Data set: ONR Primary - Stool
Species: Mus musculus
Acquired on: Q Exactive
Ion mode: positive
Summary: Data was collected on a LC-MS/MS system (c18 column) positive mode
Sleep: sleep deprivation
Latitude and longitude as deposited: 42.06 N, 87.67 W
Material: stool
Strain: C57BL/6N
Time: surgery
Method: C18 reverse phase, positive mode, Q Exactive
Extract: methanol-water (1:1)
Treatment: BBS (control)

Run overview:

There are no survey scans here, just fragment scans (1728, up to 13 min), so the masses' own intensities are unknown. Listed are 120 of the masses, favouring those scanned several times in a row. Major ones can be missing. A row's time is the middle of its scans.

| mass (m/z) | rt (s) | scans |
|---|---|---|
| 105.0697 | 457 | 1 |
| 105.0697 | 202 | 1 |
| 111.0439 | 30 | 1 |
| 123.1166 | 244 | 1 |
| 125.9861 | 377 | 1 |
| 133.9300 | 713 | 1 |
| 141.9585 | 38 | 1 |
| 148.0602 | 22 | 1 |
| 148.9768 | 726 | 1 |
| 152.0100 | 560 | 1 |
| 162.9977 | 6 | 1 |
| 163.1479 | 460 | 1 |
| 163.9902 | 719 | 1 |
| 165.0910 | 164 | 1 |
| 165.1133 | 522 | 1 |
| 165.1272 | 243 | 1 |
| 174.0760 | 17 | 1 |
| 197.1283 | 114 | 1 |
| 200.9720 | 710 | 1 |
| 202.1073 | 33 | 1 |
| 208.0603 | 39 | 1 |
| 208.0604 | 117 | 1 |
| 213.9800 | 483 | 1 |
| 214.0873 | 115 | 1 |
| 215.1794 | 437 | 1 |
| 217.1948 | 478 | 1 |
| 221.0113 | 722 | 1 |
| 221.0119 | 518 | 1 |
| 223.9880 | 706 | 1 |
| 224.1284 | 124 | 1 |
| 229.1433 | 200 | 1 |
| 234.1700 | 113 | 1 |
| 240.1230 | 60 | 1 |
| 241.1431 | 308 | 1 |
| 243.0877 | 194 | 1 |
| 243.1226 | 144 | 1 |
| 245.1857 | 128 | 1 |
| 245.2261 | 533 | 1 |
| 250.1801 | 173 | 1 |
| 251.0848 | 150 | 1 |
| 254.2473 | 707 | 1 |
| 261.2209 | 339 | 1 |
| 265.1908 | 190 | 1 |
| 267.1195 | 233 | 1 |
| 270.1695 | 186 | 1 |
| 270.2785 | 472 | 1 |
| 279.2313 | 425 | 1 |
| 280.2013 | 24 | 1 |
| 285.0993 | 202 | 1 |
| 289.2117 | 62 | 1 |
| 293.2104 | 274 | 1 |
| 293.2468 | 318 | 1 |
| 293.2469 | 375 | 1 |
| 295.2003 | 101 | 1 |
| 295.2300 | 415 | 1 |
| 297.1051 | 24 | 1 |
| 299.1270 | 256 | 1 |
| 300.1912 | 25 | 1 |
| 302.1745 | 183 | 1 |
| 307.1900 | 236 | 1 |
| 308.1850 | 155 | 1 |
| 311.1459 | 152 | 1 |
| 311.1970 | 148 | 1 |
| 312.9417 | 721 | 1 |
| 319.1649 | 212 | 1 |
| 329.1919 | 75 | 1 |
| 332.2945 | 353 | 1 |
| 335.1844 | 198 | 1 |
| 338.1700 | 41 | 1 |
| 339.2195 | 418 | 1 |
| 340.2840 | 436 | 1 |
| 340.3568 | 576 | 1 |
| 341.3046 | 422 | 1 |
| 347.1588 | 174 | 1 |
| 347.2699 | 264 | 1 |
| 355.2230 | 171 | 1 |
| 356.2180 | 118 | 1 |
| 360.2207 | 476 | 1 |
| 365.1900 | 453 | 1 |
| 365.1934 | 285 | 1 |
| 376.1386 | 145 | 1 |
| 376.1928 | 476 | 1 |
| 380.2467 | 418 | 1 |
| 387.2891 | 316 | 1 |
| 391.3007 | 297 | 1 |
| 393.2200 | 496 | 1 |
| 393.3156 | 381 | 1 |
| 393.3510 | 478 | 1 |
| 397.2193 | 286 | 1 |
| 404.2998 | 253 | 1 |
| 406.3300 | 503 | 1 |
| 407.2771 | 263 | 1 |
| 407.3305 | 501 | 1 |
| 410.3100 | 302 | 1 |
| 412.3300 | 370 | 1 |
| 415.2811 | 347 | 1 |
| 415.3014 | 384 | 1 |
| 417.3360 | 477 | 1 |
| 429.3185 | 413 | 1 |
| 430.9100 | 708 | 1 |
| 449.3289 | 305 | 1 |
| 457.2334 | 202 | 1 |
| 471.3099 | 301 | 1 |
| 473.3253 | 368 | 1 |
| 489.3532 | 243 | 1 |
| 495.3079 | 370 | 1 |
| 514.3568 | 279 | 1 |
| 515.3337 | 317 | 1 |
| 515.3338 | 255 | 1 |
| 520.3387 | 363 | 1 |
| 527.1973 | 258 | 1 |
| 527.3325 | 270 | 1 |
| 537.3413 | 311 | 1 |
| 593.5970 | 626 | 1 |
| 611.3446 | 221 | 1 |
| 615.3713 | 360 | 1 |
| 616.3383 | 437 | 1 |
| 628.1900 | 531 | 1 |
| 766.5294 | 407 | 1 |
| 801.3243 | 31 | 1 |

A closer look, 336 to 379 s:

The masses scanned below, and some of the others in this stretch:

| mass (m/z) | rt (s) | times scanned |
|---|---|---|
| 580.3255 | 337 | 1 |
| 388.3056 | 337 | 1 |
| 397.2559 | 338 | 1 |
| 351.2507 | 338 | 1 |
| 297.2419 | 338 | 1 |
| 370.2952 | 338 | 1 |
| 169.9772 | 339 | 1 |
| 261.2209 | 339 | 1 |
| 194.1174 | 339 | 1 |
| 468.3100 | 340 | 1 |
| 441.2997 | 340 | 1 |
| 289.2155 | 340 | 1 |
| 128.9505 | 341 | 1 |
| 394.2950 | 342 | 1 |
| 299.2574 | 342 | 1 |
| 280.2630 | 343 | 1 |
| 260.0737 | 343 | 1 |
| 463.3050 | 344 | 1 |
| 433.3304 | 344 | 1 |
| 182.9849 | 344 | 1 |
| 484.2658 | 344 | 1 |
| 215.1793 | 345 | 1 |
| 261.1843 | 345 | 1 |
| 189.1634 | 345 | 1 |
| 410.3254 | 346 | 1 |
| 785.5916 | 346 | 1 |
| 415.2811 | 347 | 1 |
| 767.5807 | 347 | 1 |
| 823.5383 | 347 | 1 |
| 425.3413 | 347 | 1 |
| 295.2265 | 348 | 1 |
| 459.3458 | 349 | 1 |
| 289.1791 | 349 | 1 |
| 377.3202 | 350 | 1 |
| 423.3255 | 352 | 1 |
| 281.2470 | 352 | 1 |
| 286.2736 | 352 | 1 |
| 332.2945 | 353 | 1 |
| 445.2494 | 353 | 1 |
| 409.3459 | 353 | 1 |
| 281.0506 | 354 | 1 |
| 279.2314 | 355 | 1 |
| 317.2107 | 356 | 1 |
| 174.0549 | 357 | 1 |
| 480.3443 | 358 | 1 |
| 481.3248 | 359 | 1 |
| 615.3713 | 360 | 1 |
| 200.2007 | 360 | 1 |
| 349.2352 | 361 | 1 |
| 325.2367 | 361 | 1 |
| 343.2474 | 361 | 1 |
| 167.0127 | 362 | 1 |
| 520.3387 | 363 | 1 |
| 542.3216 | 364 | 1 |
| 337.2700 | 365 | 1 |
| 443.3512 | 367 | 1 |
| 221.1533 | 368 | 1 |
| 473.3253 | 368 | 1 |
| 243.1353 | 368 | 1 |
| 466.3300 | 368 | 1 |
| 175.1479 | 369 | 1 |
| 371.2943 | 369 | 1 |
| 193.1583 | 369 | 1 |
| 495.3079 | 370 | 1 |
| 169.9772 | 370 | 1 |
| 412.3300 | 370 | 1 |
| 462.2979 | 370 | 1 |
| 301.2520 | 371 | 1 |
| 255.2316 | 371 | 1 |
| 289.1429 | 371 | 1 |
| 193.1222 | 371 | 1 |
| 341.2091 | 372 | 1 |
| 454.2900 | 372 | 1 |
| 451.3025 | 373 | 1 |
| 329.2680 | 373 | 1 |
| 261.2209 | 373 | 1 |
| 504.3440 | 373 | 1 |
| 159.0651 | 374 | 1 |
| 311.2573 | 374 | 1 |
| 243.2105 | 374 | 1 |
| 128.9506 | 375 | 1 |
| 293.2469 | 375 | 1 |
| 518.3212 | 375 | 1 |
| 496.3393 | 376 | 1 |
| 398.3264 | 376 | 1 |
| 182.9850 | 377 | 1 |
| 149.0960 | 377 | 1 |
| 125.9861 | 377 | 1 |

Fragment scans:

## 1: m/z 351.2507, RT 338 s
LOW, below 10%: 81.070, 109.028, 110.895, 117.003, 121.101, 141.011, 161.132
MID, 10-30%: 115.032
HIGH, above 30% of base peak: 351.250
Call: Small ions: 121.101 C9H13+, 109.028 C6H5O2+, 81.070 C6H9+.

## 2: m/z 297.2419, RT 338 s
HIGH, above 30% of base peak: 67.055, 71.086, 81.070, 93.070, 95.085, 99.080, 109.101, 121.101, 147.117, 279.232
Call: The ion is C18H33O3+.
Assigned peaks: 67.055 = C5H7+ | 71.086 = C5H11+ | 81.070 = C6H9+ | 93.070 = C7H9+ | 95.085 = C7H11+ | 99.080 = C6H11O+ (C12H22O2 lost) | 109.101 = C8H13+ (C10H20O3 lost) | 121.101 = C9H13+ (C9H20O3 lost) | 147.117 = C11H15+ | 279.232 = C18H31O2+ (H2O lost)

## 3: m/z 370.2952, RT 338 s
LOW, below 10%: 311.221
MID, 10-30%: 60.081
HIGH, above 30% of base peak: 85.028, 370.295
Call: The ion is C21H40NO4+.
Assigned peaks: 60.081 = C3H10N+ | 85.028 = C4H5O2+ | 311.221 = C18H31O4+ (C3H9N lost) | 370.295 = C21H40NO4+ (precursor)

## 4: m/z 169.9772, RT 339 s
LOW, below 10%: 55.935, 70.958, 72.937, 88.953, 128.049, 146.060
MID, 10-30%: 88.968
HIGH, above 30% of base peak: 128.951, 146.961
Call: Reads as inorganic or metal-containing ion.

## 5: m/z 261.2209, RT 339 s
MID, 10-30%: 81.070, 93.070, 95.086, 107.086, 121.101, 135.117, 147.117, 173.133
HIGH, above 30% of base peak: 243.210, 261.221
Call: The ion is C18H29O+.
Assigned peaks: 81.070 = C6H9+ (C12H20O lost) | 93.070 = C7H9+ (C11H20O lost) | 95.086 = C7H11+ (C11H18O lost) | 107.086 = C8H11+ (C10H18O lost) | 121.101 = C9H13+ (C9H16O lost) | 135.117 = C10H15+ (C8H14O lost) | 147.117 = C11H15+ (C7H14O lost) | 173.133 = C13H17+ (C5H12O lost) | 243.210 = C18H27+ (H2O lost) | 261.221 = C18H29O+ (precursor)

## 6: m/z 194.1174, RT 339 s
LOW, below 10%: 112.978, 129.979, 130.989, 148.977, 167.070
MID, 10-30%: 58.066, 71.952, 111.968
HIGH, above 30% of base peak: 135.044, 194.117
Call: Likely formula C11H16NO2 ([M]+, ion C11H16NO2+).
Assigned peaks: 58.066 = C3H8N+ (C8H8O2 lost) | 135.044 = C8H7O2+ (C3H9N lost) | 194.117 = C11H16NO2+ (precursor)
Chance of each structure for C11H16NO2 [M]+: (4-carboxyphenyl)methyl-trimethylazanium, C[N+](C)(C)Cc1ccc(C(=O)O)cc1: 48% | (3-carboxyphenyl)methyl-trimethylazanium, C[N+](C)(C)Cc1cccc(C(=O)O)c1: 3% | something else: 49%

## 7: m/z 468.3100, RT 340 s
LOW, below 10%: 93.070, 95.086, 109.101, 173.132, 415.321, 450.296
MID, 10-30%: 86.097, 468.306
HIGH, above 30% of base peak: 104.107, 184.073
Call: LPC 14:0, C22H47NO7P, [M]+ (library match).
Assigned peaks: 86.097 = C5H12N+ | 104.107 = C5H14NO+ | 184.073 = C5H15NO4P+ | 468.306 = C22H47NO7P+ (precursor)

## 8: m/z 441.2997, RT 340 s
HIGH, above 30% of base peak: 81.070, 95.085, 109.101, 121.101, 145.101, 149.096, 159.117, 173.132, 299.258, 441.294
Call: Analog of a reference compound (CC1(C(=O)O)CCC2(C)CCC3(C)C(=C2C1)CC(=O)C1C2(C)CCC(=O)C(C)(C)C2CCC13C); mass difference -28.0313, -C2H4. Likely C28H40O4, observed as [M+H]+. The link is tentative.
Assigned peaks: 81.070 = C6H9+ | 95.085 = C7H11+ | 109.101 = C8H13+ | 121.101 = C9H13+ | 145.101 = C11H13+ | 149.096 = C10H13O+ | 159.117 = C12H15+ | 173.132 = C13H17+

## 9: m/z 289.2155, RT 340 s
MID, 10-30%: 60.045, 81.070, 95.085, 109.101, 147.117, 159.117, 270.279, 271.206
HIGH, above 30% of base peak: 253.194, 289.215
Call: The ion is C19H29O2+.
Assigned peaks: 81.070 = C6H9+ | 95.085 = C7H11+ (C12H18O2 lost) | 109.101 = C8H13+ (C11H16O2 lost) | 147.117 = C11H15+ (C8H14O2 lost) | 159.117 = C12H15+ (C7H14O2 lost) | 253.194 = C19H25+ (2 H2O lost) | 271.206 = C19H27O+ (H2O lost) | 289.215 = C19H29O2+ (precursor)

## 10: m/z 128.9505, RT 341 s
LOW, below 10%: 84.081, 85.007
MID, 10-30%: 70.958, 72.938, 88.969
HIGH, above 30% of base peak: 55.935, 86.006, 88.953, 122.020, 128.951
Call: Reads as inorganic or metal-containing ion.

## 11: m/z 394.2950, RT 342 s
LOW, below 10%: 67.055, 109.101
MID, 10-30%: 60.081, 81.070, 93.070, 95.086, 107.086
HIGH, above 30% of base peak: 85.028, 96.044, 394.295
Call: Tentative composition C23H40NO4+.
Assigned peaks: 60.081 = C3H10N+ | 67.055 = C5H7+ | 81.070 = C6H9+ | 85.028 = C4H5O2+ | 93.070 = C7H9+ | 95.086 = C7H11+ | 96.044 = C5H6NO+ | 107.086 = C8H11+ | 109.101 = C8H13+ | 394.295 = C23H40NO4+ (precursor)

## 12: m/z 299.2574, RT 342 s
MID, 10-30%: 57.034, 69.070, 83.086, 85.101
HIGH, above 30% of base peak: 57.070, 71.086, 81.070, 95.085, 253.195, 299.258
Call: The ion is C18H35O3+.
Assigned peaks: 57.034 = C3H5O+ | 57.070 = C4H9+ | 69.070 = C5H9+ | 71.086 = C5H11+ | 81.070 = C6H9+ | 83.086 = C6H11+ | 85.101 = C6H13+ | 95.085 = C7H11+ | 299.258 = C18H35O3+ (precursor)

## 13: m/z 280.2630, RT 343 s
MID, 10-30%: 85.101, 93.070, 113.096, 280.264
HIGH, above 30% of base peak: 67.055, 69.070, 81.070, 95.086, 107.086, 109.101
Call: The ion is C18H34NO+. Class: Fatty Acyls.
Assigned peaks: 67.055 = C5H7+ | 69.070 = C5H9+ | 81.070 = C6H9+ (C12H25NO lost) | 85.101 = C6H13+ (C12H21NO lost) | 93.070 = C7H9+ (C11H25NO lost) | 95.086 = C7H11+ (C11H23NO lost) | 107.086 = C8H11+ (C10H23NO lost) | 109.101 = C8H13+ (C10H21NO lost) | 113.096 = C7H13O+ (C11H21N lost) | 280.264 = C18H34NO+ (precursor)

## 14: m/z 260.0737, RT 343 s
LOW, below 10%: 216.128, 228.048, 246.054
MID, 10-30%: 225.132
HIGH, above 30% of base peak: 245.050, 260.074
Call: Tentative composition C14H14NO2S+.
Assigned peaks: 228.048 = C13H10NOS+ (CH4O lost) | 245.050 = C13H11NO2S+• | 260.074 = C14H14NO2S+ (precursor)

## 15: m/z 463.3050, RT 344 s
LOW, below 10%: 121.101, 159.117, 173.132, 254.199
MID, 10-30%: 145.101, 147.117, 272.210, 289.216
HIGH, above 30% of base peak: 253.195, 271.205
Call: Likely formula C27H42O6 ([M+H]+, ion C27H43O6+).
Assigned peaks: 121.101 = C9H13+ | 145.101 = C11H13+ | 147.117 = C11H15+ | 159.117 = C12H15+ | 173.132 = C13H17+ | 253.195 = C19H25+ | 271.205 = C19H27O+ (C8H16O5 lost) | 289.216 = C19H29O2+ (C8H14O4 lost)

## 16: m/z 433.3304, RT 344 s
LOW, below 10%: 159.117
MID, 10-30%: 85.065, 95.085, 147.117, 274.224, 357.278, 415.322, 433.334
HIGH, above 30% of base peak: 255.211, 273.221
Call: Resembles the [M+H]+ spectrum of Tigogenin (CC1CCC2(OC1)OC1CC3C4CCC5CC(O)CCC5(C)C4CCC3(C)C1C2C, m/z 417.3363); the precursor differs by +O. Likely C27H44O4, observed as [M+H]+. The link is tentative.
Assigned peaks: 85.065 = C5H9O+ | 95.085 = C7H11+ | 147.117 = C11H15+ | 159.117 = C12H15+ | 255.211 = C19H27+ (C8H18O4 lost) | 273.221 = C19H29O+ (C8H16O3 lost) | 433.334 = C27H45O4+ (precursor)

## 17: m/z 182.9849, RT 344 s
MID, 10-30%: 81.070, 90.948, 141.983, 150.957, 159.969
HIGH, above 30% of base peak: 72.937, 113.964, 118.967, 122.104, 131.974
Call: Reads as inorganic or metal-containing ion.

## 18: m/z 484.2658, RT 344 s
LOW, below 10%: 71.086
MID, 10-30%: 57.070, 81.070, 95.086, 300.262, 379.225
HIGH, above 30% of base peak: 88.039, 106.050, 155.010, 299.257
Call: Tentatively the lipid LPS 15:0 (C21H42NO9P, [M+H]+).
Assigned peaks: 57.070 = C4H9+ | 71.086 = C5H11+ | 81.070 = C6H9+ | 88.039 = C3H6NO2+ | 95.086 = C7H11+ | 106.050 = C3H8NO3+ | 155.010 = C3H8O5P+ | 299.257 = C18H35O3+ (C3H8NO6P lost) | 379.225 = C18H36O6P+ (C3H7NO3 lost)

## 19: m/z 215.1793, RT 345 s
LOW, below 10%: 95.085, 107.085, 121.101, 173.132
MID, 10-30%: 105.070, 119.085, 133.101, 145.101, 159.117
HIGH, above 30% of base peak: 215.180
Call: The ion is C16H23+.
Assigned peaks: 95.085 = C7H11+ (C9H12 lost) | 105.070 = C8H9+ (C8H14 lost) | 107.085 = C8H11+ (C8H12 lost) | 119.085 = C9H11+ (C7H12 lost) | 121.101 = C9H13+ (C7H10 lost) | 133.101 = C10H13+ (C6H10 lost) | 145.101 = C11H13+ (C5H10 lost) | 159.117 = C12H15+ (C4H8 lost) | 173.132 = C13H17+ (C3H6 lost) | 215.180 = C16H23+ (precursor)

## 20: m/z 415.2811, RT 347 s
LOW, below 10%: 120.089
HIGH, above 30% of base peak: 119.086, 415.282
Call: Likely formula C24H40O4 ([M+Na]+, ion C24H40NaO4+).
Assigned peaks: 119.086 = C9H11+ | 415.282 = C24H40NaO4+ (precursor)
Chance of each structure for C24H40O4 [M+Na]+: Deoxycholic acid, CC(CCC(=O)O)C1CCC2C3CCC4CC(O)CCC4(C)C3CC(O)C12C: 10% | CCCCC(C)CC(O)C=CC1C(O)CC2C=C(CCCCC(=O)OC)CC21: 5% | Hyodeoxycholic acid, CC(CCC(=O)O)C1CCC2C3CC(O)C4CC(O)CCC4(C)C3CCC12C: 5% | ChenoDeoxyCholic acid, CC(CCC(=O)O)C1CCC2C3C(O)CC4CC(O)CCC4(C)C3CCC12C: 3% | COC(=O)CC(C)C1CCC2C3C(O)CC4CC(O)CCC4(C)C3CCC12C: 3% | something else: 74%

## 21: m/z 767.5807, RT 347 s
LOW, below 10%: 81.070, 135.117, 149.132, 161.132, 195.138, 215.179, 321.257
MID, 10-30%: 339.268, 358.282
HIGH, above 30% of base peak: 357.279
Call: [M+H]+ of C48H78O7; a weak lead is CC(CCC(=O)OC1CCC2(C)C(CCC3C2CC(O)C2(C)C(C(C)CCC(=O)O)CCC32)C1)C1CCC2C3CCC4CC(O)CCC4(C)C3CC(O)C12C or something close to it. Class: Steroids and steroid derivatives.
Assigned peaks: 81.070 = C6H9+ | 135.117 = C10H15+ | 149.132 = C11H17+ | 161.132 = C12H17+ | 195.138 = C12H19O2+ | 215.179 = C16H23+ | 321.257 = C24H33+ | 339.268 = C24H35O+ | 357.279 = C24H37O2+

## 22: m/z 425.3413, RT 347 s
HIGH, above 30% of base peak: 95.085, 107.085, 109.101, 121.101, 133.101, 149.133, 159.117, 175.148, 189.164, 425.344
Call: Small ions: 159.117 C12H15+, 149.133 C11H17+, 133.101 C10H13+, 121.101 C9H13+, 109.101 C8H13+, 107.085 C8H11+, 95.085 C7H11+.

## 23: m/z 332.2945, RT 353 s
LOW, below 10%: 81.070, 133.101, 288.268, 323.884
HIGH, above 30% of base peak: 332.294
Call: The ion is C22H38NO+.
Assigned peaks: 81.070 = C6H9+ | 133.101 = C10H13+ (C12H25NO lost) | 288.268 = C20H34N+ (C2H4O lost) | 332.294 = C22H38NO+ (precursor)

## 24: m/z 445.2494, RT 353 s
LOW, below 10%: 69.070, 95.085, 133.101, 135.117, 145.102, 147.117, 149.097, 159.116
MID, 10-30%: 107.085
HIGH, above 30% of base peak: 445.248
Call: Small ions: 159.116 C12H15+, 149.097 C10H13O+, 147.117 C11H15+, 145.102 C11H13+, 135.117 C10H15+, 133.101 C10H13+, 107.085 C8H11+, 95.085 C7H11+, 69.070 C5H9+.

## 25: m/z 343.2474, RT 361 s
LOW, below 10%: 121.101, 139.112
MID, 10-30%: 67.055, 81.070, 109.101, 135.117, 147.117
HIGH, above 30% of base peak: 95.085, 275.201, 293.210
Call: Likely formula C19H34O5 ([M+H]+, ion C19H35O5+).
Assigned peaks: 67.055 = C5H7+ | 81.070 = C6H9+ | 95.085 = C7H11+ | 109.101 = C8H13+ | 121.101 = C9H13+ | 135.117 = C10H15+ | 139.112 = C9H15O+ | 147.117 = C11H15+ | 275.201 = C18H27O2+ | 293.210 = C18H29O3+
Chance of each structure for C19H34O5 [M+H]+: 13-Hydroxy-9-methoxy-10-oxo-11-octadecenoic acid, CCCCCC(O)C=CC(=O)C(CCCCCCCC(=O)O)OC: 9% | something else: 91%

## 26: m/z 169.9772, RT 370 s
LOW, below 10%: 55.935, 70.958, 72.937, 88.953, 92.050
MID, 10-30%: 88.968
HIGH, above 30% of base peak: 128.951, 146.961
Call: Reads as inorganic or metal-containing ion.

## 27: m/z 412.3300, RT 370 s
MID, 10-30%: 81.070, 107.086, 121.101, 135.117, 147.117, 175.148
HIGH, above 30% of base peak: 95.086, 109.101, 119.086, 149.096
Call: Small ions: 149.096 C10H13O+, 147.117 C11H15+, 135.117 C10H15+, 121.101 C9H13+, 119.086 C9H11+, 109.101 C8H13+, 107.086 C8H11+, 95.086 C7H11+, 81.070 C6H9+.

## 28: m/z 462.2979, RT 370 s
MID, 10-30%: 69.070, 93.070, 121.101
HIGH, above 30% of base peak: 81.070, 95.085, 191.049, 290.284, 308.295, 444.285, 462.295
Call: Probably LPE O-18:3, C23H44NO6P, as [M+H]+.
Assigned peaks: 69.070 = C5H9+ | 81.070 = C6H9+ | 93.070 = C7H9+ | 95.085 = C7H11+ | 121.101 = C9H13+ | 290.284 = C20H36N+ (C3H9O6P lost) | 308.295 = C20H38NO+ (C3H7O5P lost) | 462.295 = C23H45NO6P+ (precursor)

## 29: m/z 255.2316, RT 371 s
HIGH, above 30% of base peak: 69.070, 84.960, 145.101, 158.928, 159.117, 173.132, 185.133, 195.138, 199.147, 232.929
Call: Tentative composition C16H31O2+. This scan alone may not settle the call. Much of the strong signal is not assigned to this ion.

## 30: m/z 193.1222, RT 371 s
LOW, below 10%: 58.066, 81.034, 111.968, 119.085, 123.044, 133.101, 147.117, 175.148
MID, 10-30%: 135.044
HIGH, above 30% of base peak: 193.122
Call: Likely formula C12H16O2 ([M+H]+, ion C12H17O2+).
Assigned peaks: 81.034 = C5H5O+ (C7H12O lost) | 119.085 = C9H11+ (C3H6O2 lost) | 123.044 = C7H7O2+ (C5H10 lost) | 133.101 = C10H13+ (C2H4O2 lost) | 135.044 = C8H7O2+ (C4H10 lost) | 147.117 = C11H15+ (CH2O2 lost) | 193.122 = C12H17O2+ (precursor)

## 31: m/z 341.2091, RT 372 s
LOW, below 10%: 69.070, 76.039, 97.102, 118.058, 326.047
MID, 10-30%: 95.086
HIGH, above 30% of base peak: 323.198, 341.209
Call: Tentative composition C20H30NaO3+.
Assigned peaks: 69.070 = C5H9+ | 95.086 = C7H11+ | 97.102 = C7H13+ | 323.198 = C20H28NaO2+ (H2O lost) | 341.209 = C20H30NaO3+ (precursor)

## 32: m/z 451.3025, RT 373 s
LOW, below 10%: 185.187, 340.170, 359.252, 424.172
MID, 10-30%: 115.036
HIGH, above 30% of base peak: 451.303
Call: The ion is C24H44NaO6+.
Assigned peaks: 115.036 = C3H8NaO3+ | 451.303 = C24H44NaO6+ (precursor)
Chance of each structure for C24H44O6 [M+Na]+: Triheptanoin, CCCCCCC(=O)OCC(COC(=O)CCCCCC)OC(=O)CCCCCC: 34% | Sorbitan monooleate, CCCCCCCCC=CCCCCCCCC(=O)OCC(O)C1OCC(O)C1O: 12% | Stearolac, CCCCCCCCCCCCCCCCCC(=O)OC(C)C(=O)OC(C)C(=O)O: 5% | something else: 49%

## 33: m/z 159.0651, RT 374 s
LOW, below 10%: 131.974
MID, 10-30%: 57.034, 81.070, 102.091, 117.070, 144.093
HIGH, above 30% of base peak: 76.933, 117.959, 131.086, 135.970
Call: Reads as inorganic or metal-containing ion. This scan alone may not settle the call.

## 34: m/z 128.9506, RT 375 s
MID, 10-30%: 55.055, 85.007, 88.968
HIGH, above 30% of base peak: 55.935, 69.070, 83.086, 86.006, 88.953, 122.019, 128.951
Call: Reads as inorganic or metal-containing ion. This scan alone may not settle the call.

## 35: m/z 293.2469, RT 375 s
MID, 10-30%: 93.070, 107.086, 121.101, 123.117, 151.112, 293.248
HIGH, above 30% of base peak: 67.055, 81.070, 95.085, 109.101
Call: Tentatively the lipid FA 18:3 methyl ester (C19H32O2, [M+H]+).
Assigned peaks: 67.055 = C5H7+ | 81.070 = C6H9+ | 93.070 = C7H9+ | 95.085 = C7H11+ (C12H22O2 lost) | 107.086 = C8H11+ (C11H22O2 lost) | 109.101 = C8H13+ (C11H20O2 lost) | 121.101 = C9H13+ (C10H20O2 lost) | 123.117 = C9H15+ (C10H18O2 lost) | 151.112 = C10H15O+ (C9H18O lost) | 293.248 = C19H33O2+ (precursor)

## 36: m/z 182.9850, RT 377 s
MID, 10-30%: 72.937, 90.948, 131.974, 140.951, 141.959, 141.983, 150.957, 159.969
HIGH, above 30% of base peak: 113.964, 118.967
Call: Reads as inorganic or metal-containing ion.

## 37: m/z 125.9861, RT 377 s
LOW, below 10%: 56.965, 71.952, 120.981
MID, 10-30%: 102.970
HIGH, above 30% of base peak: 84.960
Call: Probably not a sample metabolite as such: calcium adduct ion, CaC3H4NO2+.

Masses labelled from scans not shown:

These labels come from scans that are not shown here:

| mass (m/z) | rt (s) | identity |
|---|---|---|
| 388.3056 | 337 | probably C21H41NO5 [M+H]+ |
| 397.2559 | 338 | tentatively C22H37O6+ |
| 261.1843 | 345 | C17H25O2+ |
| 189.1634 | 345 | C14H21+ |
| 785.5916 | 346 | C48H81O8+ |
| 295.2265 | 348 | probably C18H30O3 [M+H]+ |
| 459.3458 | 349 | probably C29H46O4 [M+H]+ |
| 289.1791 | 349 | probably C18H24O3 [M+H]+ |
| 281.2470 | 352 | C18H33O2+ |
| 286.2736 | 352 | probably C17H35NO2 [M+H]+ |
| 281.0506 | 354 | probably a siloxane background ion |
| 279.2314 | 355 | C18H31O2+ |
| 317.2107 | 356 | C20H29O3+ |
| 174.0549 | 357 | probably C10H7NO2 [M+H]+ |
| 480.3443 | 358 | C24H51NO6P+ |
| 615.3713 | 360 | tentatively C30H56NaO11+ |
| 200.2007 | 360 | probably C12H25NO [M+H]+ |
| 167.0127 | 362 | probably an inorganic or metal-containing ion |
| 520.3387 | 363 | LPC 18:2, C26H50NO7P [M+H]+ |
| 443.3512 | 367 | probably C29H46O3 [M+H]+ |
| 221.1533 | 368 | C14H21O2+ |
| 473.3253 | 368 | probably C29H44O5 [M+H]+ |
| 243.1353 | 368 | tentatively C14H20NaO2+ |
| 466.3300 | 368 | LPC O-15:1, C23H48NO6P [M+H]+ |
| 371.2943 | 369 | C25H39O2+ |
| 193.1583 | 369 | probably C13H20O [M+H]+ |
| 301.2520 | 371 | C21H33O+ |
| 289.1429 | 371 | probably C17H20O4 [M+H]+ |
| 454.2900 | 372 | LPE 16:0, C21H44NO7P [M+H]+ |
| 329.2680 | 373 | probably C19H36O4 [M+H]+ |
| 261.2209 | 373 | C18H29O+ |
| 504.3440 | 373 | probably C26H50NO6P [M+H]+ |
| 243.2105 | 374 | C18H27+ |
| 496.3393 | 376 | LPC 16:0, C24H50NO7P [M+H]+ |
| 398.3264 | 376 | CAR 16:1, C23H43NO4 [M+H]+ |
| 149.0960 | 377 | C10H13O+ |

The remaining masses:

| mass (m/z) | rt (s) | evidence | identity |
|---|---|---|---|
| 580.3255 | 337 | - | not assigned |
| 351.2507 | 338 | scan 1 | not assigned |
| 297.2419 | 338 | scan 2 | C18H33O3+ |
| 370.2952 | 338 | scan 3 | C21H40NO4+ |
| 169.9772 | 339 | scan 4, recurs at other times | probably an inorganic or metal-containing ion (perhaps background, or a peak's tail) |
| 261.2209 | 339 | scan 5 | C18H29O+ |
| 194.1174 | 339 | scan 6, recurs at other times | probably C11H16NO2 [M]+ (perhaps background, or a peak's tail) |
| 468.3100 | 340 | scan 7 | putatively LPC 14:0, C22H47NO7P [M]+ |
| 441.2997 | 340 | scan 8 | probably C28H40O4 [M+H]+ |
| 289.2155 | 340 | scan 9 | C19H29O2+ |
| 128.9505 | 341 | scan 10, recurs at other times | probably an inorganic or metal-containing ion (perhaps background, or a peak's tail) |
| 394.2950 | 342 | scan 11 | tentatively C23H40NO4+ |
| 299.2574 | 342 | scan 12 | C18H35O3+ |
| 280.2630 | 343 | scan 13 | C18H34NO+ |
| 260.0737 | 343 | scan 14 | tentatively C14H14NO2S+ |
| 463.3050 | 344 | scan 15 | probably C27H42O6 [M+H]+ |
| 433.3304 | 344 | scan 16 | probably C27H44O4 [M+H]+ |
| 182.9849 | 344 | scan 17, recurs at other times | probably an inorganic or metal-containing ion (perhaps background, or a peak's tail) |
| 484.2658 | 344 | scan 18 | tentatively LPS 15:0, C21H42NO9P [M+H]+ |
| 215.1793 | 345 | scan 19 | C16H23+ |
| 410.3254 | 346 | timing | probably [M+NH4]+ of the molecule that gives 415.2811 (C24H40O4) |
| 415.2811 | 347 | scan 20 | probably C24H40O4 [M+Na]+ |
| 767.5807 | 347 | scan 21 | tentatively CC(CCC(=O)OC1CCC2(C)C(CCC3C2CC(O)C2(C)C(C(C)CCC(=O)O)CCC32)C1)C1CCC2C3CCC4CC(O)CCC4(C)C3CC(O)C12C or an isomer, C48H78O7 [M+H]+ |
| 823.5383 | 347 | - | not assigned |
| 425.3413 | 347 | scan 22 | not assigned |
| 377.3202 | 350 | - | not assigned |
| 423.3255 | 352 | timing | probably [M+H-2H2O]+ of the molecule that gives 459.3458 (C29H46O4) |
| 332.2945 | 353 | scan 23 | C22H38NO+ |
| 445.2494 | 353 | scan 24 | not assigned |
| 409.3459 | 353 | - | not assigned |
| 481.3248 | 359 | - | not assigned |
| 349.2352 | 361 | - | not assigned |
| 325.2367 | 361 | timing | probably [M+H-H2O]+ of the molecule that gives 343.2474 (C19H34O5) |
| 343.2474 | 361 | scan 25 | probably C19H34O5 [M+H]+ |
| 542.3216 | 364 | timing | probably [M+Na]+ of the molecule that gives 520.3387 (LPC 18:2) |
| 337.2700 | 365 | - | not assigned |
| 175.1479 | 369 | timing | probably [M+H-H2O]+ of the molecule that gives 193.1583 (C13H20O) |
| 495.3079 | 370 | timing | probably [M+Na]+ of the molecule that gives 473.3253 (C29H44O5) |
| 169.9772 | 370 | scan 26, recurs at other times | probably an inorganic or metal-containing ion (perhaps background, or a peak's tail) |
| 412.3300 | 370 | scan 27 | not assigned |
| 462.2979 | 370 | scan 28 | likely LPE O-18:3, C23H44NO6P [M+H]+ |
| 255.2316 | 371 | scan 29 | tentatively C16H31O2+ (the spectrum may be mixed) |
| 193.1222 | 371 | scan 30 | probably C12H16O2 [M+H]+ |
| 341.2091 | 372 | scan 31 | tentatively C20H30NaO3+ |
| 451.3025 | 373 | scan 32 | C24H44NaO6+ |
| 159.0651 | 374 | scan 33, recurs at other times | probably an inorganic or metal-containing ion (perhaps background, or a peak's tail) |
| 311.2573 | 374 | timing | probably [M+H-H2O]+ of the molecule that gives 329.2680 (C19H36O4) |
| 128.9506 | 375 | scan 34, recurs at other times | probably an inorganic or metal-containing ion (perhaps background, or a peak's tail) |
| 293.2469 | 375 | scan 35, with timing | tentatively FA 18:3 methyl ester, C19H32O2 [M+H]+, though it may just be [M+H-2H2O]+ of the molecule that gives 329.2680 (C19H36O4) |
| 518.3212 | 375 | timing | probably [M+Na]+ of the molecule that gives 496.3393 (LPC 16:0) |
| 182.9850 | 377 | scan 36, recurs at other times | probably an inorganic or metal-containing ion (perhaps background, or a peak's tail) |
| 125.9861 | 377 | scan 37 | probably a calcium adduct ion |

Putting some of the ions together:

- At 347 s, 2 masses probably come from one molecule, C24H40O4: 415.2811 [M+Na]+ and 410.3254 [M+NH4]+.
- At 349 s, 2 masses probably come from one molecule, C29H46O4: 459.3458 [M+H]+ and 423.3255 [M+H-2H2O]+.
- At 361 s, 2 masses probably come from one molecule, C19H34O5: 343.2474 [M+H]+ and 325.2367 [M+H-H2O]+.
- At 363 s, 2 masses probably come from one molecule, LPC 18:2 (C26H50NO7P): 520.3387 [M+H]+ and 542.3216 [M+Na]+.
- At 368 s, 2 masses probably come from one molecule, C29H44O5: 473.3253 [M+H]+ and 495.3079 [M+Na]+.
- At 369 s, 2 masses probably come from one molecule, C13H20O: 193.1583 [M+H]+ and 175.1479 [M+H-H2O]+.
- At 373 s, 2 masses probably come from one molecule, C19H36O4: 329.2680 [M+H]+ and 311.2573 [M+H-H2O]+.
- At 376 s, 2 masses probably come from one molecule, LPC 16:0 (C24H50NO7P): 496.3393 [M+H]+ and 518.3212 [M+Na]+.